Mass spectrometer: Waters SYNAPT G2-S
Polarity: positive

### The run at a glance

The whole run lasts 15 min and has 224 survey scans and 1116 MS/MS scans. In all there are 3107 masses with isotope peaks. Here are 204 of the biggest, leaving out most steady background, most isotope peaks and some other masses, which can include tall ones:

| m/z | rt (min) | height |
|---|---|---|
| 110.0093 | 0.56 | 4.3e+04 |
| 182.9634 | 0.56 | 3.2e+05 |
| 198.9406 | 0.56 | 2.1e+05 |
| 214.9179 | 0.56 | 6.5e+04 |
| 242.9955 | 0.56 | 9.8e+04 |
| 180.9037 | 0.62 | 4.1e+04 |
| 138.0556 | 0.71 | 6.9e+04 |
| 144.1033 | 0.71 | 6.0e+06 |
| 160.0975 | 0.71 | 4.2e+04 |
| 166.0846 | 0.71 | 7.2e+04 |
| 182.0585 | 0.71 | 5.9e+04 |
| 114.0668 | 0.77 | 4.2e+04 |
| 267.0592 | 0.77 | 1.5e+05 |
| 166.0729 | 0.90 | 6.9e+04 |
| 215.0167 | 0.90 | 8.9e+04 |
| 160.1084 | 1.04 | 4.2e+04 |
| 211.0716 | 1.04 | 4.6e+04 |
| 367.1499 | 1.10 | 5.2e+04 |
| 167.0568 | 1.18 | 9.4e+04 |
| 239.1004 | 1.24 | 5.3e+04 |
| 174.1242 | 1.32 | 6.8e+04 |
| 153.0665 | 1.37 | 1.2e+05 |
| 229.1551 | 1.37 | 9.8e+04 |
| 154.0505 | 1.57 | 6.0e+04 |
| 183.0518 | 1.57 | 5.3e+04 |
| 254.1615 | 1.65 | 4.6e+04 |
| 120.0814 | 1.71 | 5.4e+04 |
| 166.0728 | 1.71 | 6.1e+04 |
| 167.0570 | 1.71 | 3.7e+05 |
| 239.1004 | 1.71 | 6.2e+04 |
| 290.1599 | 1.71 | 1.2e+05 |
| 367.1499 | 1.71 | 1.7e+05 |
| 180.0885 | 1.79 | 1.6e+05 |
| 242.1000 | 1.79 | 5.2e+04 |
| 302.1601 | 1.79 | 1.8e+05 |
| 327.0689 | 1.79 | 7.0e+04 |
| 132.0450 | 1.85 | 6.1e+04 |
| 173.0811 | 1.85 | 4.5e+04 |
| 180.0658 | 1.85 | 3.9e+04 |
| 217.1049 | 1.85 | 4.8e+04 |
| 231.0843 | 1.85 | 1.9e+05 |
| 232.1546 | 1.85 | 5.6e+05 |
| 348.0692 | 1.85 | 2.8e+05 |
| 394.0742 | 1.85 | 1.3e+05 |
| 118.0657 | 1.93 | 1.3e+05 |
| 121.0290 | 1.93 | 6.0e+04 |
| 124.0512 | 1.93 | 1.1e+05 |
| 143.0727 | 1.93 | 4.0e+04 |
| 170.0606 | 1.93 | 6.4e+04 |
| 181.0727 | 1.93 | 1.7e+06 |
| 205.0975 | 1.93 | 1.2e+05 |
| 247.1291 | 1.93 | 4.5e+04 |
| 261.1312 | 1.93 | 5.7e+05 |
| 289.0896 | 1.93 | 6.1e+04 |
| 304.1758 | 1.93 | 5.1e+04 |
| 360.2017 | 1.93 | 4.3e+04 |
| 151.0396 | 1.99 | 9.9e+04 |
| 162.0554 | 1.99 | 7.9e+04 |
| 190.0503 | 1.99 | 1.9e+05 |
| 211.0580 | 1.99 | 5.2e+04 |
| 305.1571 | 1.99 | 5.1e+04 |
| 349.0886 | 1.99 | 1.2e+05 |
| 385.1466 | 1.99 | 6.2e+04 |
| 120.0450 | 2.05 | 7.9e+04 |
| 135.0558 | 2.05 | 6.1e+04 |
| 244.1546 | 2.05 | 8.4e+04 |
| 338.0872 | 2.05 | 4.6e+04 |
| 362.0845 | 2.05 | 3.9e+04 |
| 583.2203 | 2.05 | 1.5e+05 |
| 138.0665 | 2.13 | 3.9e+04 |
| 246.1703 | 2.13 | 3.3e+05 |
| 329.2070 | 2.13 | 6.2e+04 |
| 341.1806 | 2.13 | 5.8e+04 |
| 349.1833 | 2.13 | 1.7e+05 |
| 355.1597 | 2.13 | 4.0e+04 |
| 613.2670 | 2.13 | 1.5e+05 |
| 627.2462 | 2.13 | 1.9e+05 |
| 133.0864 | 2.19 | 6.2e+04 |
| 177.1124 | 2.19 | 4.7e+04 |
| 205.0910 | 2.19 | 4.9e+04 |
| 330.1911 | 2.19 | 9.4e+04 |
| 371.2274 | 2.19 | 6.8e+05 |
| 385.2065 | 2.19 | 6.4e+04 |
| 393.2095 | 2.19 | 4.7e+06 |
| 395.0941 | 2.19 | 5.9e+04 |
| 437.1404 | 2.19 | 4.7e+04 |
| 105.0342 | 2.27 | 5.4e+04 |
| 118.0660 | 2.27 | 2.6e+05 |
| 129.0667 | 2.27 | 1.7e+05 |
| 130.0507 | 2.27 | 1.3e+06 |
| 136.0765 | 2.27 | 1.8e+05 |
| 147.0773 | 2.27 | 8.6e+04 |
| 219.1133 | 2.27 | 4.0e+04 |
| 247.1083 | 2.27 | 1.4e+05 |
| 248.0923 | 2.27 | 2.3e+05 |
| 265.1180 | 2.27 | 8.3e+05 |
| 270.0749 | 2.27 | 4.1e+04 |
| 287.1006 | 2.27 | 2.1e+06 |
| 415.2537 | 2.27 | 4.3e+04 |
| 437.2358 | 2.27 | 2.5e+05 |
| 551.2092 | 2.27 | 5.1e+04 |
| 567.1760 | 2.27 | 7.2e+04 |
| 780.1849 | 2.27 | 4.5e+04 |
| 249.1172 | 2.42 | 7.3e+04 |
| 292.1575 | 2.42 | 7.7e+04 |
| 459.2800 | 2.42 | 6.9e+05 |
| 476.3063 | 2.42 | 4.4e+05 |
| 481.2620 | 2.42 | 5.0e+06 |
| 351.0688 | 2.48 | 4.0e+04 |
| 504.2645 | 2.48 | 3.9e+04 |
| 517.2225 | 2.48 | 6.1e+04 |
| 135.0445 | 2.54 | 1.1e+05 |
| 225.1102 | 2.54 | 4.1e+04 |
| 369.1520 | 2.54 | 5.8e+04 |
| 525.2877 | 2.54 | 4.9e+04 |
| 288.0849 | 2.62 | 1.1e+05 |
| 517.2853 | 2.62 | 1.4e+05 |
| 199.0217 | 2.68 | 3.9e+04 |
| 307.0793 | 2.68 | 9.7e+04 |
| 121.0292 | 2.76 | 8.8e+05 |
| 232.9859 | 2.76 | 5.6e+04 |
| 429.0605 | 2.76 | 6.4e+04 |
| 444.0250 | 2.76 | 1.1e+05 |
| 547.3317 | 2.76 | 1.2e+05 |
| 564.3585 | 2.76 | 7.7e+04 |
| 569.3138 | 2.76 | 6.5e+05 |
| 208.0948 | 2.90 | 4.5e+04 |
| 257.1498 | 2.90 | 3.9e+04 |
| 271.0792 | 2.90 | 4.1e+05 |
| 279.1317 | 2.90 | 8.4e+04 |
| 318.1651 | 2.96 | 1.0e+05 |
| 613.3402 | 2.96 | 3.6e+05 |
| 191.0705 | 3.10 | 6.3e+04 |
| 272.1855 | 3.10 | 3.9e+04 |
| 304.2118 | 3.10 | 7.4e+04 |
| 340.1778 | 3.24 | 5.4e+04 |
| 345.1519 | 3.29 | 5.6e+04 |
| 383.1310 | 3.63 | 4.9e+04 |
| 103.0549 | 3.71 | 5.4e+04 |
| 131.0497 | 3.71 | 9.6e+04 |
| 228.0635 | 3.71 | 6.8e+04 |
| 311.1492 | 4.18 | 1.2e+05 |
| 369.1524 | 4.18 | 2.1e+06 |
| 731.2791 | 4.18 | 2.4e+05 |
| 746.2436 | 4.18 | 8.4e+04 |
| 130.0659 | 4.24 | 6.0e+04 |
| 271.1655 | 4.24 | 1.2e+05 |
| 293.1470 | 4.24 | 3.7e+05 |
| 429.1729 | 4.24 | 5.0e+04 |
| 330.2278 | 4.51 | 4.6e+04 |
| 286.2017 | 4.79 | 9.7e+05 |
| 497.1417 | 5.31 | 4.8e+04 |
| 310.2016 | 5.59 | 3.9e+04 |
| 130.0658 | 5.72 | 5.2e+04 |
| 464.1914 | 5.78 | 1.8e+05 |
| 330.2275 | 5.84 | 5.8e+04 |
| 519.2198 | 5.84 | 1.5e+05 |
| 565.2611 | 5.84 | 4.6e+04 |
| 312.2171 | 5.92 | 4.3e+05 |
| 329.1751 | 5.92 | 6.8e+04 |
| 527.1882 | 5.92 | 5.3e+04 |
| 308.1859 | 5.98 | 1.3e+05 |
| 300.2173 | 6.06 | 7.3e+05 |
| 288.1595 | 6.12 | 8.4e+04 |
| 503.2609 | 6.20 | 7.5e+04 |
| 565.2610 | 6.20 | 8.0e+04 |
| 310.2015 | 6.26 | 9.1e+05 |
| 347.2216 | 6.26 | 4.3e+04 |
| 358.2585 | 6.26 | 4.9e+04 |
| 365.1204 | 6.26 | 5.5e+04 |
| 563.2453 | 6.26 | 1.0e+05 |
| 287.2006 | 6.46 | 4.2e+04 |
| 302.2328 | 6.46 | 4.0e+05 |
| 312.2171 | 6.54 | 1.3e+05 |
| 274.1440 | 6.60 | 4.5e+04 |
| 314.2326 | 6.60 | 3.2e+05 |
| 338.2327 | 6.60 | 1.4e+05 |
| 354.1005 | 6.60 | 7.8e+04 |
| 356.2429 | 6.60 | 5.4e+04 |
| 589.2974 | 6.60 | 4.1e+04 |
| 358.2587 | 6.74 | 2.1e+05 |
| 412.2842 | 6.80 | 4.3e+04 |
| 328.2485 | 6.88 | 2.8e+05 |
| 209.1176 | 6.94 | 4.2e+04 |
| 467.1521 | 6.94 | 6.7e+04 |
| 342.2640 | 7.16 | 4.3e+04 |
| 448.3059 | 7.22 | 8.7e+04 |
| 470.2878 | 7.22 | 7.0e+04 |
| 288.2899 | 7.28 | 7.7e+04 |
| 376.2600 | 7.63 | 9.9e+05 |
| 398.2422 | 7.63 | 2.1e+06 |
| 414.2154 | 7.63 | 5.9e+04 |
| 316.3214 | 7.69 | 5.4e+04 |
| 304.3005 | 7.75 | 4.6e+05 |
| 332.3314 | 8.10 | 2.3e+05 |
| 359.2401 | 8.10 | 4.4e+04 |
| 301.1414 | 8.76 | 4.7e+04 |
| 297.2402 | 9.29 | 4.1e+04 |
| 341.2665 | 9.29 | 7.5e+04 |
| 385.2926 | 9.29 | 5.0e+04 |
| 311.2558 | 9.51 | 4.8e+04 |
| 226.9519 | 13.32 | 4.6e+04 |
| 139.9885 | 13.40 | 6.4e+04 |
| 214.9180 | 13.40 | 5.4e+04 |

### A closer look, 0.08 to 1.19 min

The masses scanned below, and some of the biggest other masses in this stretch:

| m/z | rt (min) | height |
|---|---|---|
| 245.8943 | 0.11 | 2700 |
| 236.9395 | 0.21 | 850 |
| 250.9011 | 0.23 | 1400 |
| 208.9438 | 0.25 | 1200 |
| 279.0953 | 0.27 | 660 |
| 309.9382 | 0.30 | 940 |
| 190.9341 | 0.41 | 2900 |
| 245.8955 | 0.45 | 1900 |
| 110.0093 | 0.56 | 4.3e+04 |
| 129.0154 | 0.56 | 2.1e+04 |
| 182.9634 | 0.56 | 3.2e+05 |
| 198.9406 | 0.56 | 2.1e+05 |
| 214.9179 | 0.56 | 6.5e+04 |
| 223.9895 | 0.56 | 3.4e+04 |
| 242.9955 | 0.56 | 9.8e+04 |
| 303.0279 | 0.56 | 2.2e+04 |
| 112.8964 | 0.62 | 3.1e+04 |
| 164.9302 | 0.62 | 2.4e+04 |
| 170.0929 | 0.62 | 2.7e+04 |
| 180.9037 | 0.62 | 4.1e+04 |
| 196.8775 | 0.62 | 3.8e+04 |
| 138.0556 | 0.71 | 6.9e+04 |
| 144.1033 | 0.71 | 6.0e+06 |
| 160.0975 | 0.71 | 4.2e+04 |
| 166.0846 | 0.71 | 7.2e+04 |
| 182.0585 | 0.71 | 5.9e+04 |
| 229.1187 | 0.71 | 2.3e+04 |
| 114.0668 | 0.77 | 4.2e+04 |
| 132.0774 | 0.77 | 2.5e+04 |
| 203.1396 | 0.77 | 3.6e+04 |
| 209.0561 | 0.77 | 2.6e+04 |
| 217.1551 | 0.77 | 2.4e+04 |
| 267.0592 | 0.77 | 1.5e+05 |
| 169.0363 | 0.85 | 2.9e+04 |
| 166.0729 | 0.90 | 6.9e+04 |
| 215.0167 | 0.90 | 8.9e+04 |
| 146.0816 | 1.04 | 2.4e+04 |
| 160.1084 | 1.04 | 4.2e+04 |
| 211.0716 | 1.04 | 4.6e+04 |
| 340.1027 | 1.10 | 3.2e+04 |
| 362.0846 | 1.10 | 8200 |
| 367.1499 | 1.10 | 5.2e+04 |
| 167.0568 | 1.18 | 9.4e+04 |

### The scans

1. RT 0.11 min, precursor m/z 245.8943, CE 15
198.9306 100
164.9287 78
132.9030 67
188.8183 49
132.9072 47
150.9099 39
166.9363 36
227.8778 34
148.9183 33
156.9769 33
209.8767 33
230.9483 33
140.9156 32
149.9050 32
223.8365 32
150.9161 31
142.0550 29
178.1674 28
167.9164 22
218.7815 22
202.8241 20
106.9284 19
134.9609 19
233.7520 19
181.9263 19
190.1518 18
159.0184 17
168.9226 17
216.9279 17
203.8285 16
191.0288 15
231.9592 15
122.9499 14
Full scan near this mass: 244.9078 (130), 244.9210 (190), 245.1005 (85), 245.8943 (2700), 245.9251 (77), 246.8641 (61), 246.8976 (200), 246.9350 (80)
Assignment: Likely inorganic or metal-containing ion. A better scan would help confirm this.

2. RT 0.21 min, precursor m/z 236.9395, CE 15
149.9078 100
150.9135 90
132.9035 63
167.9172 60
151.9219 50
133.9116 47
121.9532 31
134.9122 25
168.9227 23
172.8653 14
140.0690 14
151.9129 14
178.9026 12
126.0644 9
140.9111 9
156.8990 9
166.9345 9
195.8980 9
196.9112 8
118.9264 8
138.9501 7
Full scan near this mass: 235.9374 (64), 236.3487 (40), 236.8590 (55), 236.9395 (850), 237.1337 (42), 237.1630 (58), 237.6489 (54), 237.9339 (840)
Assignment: Likely inorganic or metal-containing ion.

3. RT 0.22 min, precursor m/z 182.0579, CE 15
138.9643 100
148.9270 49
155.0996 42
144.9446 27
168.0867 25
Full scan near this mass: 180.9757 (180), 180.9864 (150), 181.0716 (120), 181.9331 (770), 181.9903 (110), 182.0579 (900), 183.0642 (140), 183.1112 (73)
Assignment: Tentative composition C5H13NO4P+. Some main peaks are unassigned, so the spectrum may be mixed. The spectrum may be mixed.

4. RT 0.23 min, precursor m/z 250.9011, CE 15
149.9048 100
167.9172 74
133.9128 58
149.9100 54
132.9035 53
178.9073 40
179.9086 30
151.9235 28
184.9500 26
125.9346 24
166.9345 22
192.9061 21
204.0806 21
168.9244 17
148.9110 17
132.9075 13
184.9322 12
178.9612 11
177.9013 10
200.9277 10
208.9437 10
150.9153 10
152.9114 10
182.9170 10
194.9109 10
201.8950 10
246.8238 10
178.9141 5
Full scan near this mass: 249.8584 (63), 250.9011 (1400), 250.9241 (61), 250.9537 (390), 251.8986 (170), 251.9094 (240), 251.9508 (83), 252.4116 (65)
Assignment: Likely inorganic or metal-containing ion. A better scan would help confirm this.

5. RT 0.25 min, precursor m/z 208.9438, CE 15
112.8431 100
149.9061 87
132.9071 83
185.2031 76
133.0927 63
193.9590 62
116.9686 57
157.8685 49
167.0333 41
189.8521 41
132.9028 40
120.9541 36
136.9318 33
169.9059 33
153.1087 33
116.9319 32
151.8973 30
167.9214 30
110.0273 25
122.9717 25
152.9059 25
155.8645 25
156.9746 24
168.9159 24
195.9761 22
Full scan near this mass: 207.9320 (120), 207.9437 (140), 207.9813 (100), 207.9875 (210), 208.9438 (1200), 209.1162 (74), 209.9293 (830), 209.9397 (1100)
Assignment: Likely inorganic or metal-containing ion. A better scan would help confirm this.

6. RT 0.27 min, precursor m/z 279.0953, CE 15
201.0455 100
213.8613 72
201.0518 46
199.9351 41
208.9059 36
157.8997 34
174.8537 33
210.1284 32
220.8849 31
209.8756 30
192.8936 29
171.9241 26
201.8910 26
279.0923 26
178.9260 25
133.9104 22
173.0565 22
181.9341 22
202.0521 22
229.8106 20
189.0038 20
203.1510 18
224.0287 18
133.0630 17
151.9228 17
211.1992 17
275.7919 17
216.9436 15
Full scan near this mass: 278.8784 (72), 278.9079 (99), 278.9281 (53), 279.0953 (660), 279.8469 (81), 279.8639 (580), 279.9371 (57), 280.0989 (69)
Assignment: Composition C18H16OP+; not identified further. A better scan would help confirm this. Some main peaks are unassigned, so the spectrum may be mixed. The spectrum may be mixed.

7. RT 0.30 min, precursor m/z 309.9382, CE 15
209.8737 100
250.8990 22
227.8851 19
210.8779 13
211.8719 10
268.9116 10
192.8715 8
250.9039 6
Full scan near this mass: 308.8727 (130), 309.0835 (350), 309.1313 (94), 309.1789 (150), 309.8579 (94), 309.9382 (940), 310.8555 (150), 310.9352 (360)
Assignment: Likely inorganic or metal-containing ion.

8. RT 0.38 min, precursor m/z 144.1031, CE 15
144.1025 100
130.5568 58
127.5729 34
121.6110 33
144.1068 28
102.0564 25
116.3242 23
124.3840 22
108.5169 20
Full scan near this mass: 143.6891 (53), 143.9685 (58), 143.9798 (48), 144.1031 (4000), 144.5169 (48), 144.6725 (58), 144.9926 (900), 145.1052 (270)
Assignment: Tentative composition C7H14NO2+. A better scan would help confirm this. Some main peaks are unassigned, so the spectrum may be mixed.

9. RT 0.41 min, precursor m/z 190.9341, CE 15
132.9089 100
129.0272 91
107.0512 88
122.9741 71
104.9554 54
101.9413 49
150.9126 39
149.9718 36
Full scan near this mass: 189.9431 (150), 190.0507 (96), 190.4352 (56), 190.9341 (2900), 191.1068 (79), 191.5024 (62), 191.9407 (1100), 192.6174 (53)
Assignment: Likely inorganic or metal-containing ion. A better scan would help confirm this.

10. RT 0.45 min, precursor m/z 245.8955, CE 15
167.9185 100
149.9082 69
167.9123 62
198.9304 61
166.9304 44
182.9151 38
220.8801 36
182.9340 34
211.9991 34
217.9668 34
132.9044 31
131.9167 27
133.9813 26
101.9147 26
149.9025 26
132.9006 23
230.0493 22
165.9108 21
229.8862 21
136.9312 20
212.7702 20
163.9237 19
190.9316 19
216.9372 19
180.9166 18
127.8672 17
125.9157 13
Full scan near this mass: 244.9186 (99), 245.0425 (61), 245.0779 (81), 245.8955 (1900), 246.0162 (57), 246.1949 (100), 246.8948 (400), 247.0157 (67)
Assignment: Likely inorganic or metal-containing ion. A better scan would help confirm this.

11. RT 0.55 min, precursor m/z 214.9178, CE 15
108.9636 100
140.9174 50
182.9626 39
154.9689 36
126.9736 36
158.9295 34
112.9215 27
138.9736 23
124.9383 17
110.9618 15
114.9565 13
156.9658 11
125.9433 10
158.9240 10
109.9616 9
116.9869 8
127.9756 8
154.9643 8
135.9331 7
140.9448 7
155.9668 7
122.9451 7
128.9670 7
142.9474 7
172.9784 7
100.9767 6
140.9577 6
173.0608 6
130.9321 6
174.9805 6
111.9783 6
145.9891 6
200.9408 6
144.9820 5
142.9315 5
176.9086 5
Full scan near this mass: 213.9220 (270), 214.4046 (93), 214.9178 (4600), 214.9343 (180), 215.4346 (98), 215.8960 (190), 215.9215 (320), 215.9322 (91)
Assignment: Likely inorganic or metal-containing ion.

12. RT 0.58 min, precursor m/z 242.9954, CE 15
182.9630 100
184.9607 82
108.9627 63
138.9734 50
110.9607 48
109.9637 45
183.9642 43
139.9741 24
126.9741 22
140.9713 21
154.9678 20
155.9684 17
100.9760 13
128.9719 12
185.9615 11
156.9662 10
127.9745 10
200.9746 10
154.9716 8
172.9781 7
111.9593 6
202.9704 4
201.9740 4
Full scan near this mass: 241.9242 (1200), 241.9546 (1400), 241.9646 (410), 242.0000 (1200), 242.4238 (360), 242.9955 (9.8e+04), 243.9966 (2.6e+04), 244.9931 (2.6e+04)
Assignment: Likely inorganic or metal-containing ion.

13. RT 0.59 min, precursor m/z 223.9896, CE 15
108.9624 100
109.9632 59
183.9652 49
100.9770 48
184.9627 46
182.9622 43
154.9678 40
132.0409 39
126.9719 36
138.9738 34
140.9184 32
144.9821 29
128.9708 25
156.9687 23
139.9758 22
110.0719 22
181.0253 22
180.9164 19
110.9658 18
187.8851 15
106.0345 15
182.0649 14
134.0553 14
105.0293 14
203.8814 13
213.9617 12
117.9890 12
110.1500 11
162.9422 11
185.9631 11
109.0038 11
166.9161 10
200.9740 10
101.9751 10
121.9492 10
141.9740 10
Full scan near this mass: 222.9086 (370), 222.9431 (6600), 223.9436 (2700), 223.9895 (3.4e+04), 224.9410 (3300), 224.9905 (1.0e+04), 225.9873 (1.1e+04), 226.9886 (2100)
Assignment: Likely inorganic or metal-containing ion. A better scan would help confirm this.

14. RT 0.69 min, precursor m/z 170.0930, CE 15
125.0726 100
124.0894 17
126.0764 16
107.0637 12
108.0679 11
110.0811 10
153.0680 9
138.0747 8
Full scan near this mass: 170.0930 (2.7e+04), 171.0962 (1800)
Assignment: Composition C7H12N3O2+; not identified further. A better scan would help confirm this. Some main peaks are unassigned, so the spectrum may be mixed.

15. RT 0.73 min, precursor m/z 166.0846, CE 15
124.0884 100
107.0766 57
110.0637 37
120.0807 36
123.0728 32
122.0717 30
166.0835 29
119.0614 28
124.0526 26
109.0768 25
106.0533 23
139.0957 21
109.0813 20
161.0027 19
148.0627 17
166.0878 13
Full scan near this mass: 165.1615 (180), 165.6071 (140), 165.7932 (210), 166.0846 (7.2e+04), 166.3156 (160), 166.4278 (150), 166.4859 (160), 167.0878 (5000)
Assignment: This mass peaks at the same time as that of scan 8, and the two masses fit one molecule, C7H13NO2, as [M+H]+ there and [M+Na]+ here. The ion is then C7H13NNaO2+.

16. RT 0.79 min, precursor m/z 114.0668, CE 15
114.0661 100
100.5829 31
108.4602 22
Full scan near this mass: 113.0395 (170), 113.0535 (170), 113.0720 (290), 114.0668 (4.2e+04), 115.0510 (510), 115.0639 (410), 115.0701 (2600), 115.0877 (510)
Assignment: Tentative composition C4H8N3O+. This ion alone may not settle the call.

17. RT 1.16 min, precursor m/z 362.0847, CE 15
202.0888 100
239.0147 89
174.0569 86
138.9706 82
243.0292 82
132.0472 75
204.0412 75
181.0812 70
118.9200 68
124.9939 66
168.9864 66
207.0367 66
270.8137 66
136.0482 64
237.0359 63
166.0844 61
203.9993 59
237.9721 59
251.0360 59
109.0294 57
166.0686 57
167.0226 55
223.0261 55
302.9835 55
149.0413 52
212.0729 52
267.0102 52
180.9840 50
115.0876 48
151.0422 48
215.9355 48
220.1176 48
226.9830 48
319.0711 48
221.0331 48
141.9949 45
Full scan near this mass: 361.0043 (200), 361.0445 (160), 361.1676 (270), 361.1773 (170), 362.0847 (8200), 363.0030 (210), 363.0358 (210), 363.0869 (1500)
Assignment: Tentative composition C15H17NNaO8+. This ion alone may not settle the call.

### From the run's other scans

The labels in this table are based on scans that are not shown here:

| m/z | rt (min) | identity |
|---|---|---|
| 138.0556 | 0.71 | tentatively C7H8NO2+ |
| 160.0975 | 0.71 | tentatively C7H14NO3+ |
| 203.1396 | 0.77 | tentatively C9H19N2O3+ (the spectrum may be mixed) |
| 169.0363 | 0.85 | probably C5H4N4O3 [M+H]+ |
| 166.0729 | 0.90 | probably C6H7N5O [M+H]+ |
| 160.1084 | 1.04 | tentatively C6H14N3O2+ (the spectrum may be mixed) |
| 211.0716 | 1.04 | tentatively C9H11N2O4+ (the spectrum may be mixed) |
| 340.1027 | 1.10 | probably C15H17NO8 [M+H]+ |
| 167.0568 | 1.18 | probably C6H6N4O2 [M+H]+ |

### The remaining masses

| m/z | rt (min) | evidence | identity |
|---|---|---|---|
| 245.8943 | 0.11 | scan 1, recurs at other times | probably an inorganic or metal-containing ion (perhaps background, or a peak's tail) |
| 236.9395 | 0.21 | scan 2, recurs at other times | probably an inorganic or metal-containing ion (perhaps background, or a peak's tail) |
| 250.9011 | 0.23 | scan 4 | probably an inorganic or metal-containing ion |
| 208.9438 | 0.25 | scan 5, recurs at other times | probably an inorganic or metal-containing ion (perhaps background, or a peak's tail) |
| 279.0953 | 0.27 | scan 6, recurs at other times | probably C18H16OP+ (the spectrum may be mixed) (perhaps background, or a peak's tail) |
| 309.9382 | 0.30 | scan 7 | probably an inorganic or metal-containing ion |
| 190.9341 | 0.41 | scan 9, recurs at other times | probably an inorganic or metal-containing ion (perhaps background, or a peak's tail) |
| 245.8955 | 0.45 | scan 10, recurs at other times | probably an inorganic or metal-containing ion (perhaps background, or a peak's tail) |
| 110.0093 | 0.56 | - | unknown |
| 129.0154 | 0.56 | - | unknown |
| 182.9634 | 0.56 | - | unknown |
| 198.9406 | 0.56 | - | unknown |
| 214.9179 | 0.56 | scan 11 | probably an inorganic or metal-containing ion |
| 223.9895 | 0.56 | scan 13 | probably an inorganic or metal-containing ion |
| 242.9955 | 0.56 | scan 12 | probably an inorganic or metal-containing ion |
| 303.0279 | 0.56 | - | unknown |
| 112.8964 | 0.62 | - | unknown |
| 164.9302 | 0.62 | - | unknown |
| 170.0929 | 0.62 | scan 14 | probably C7H12N3O2+ (the spectrum may be mixed) |
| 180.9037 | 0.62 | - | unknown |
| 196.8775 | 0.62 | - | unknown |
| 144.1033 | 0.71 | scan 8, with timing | probably [M+H]+ of the molecule that gives 166.0846 (tentatively C7H13NO2) |
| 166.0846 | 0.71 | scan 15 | tentatively C7H13NNaO2+ (the spectrum may be mixed), which with 144.1033 fits [M+Na]+ of C7H13NO2 |
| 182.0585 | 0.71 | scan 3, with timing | tentatively C5H13NO4P+ (the spectrum may be mixed), though it may just be [M+K]+ of the molecule that gives 166.0846 (tentatively C7H13NO2) |
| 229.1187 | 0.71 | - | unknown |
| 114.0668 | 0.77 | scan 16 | tentatively C4H8N3O+ |
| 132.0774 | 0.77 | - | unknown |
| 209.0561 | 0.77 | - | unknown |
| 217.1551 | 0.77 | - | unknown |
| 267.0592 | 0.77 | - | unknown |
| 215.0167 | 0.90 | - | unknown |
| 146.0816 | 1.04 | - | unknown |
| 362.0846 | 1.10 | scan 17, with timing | probably [M+Na]+ of the molecule that gives 340.1027 (C15H17NO8) |
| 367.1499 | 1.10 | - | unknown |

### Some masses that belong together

- At 0.71 min, 2 masses probably come from one molecule, C7H13NO2: 166.0846 [M+Na]+ and 144.1033 [M+H]+.
- At 1.10 min, 2 masses probably come from one molecule, C15H17NO8: 340.1027 [M+H]+ and 362.0846 [M+Na]+.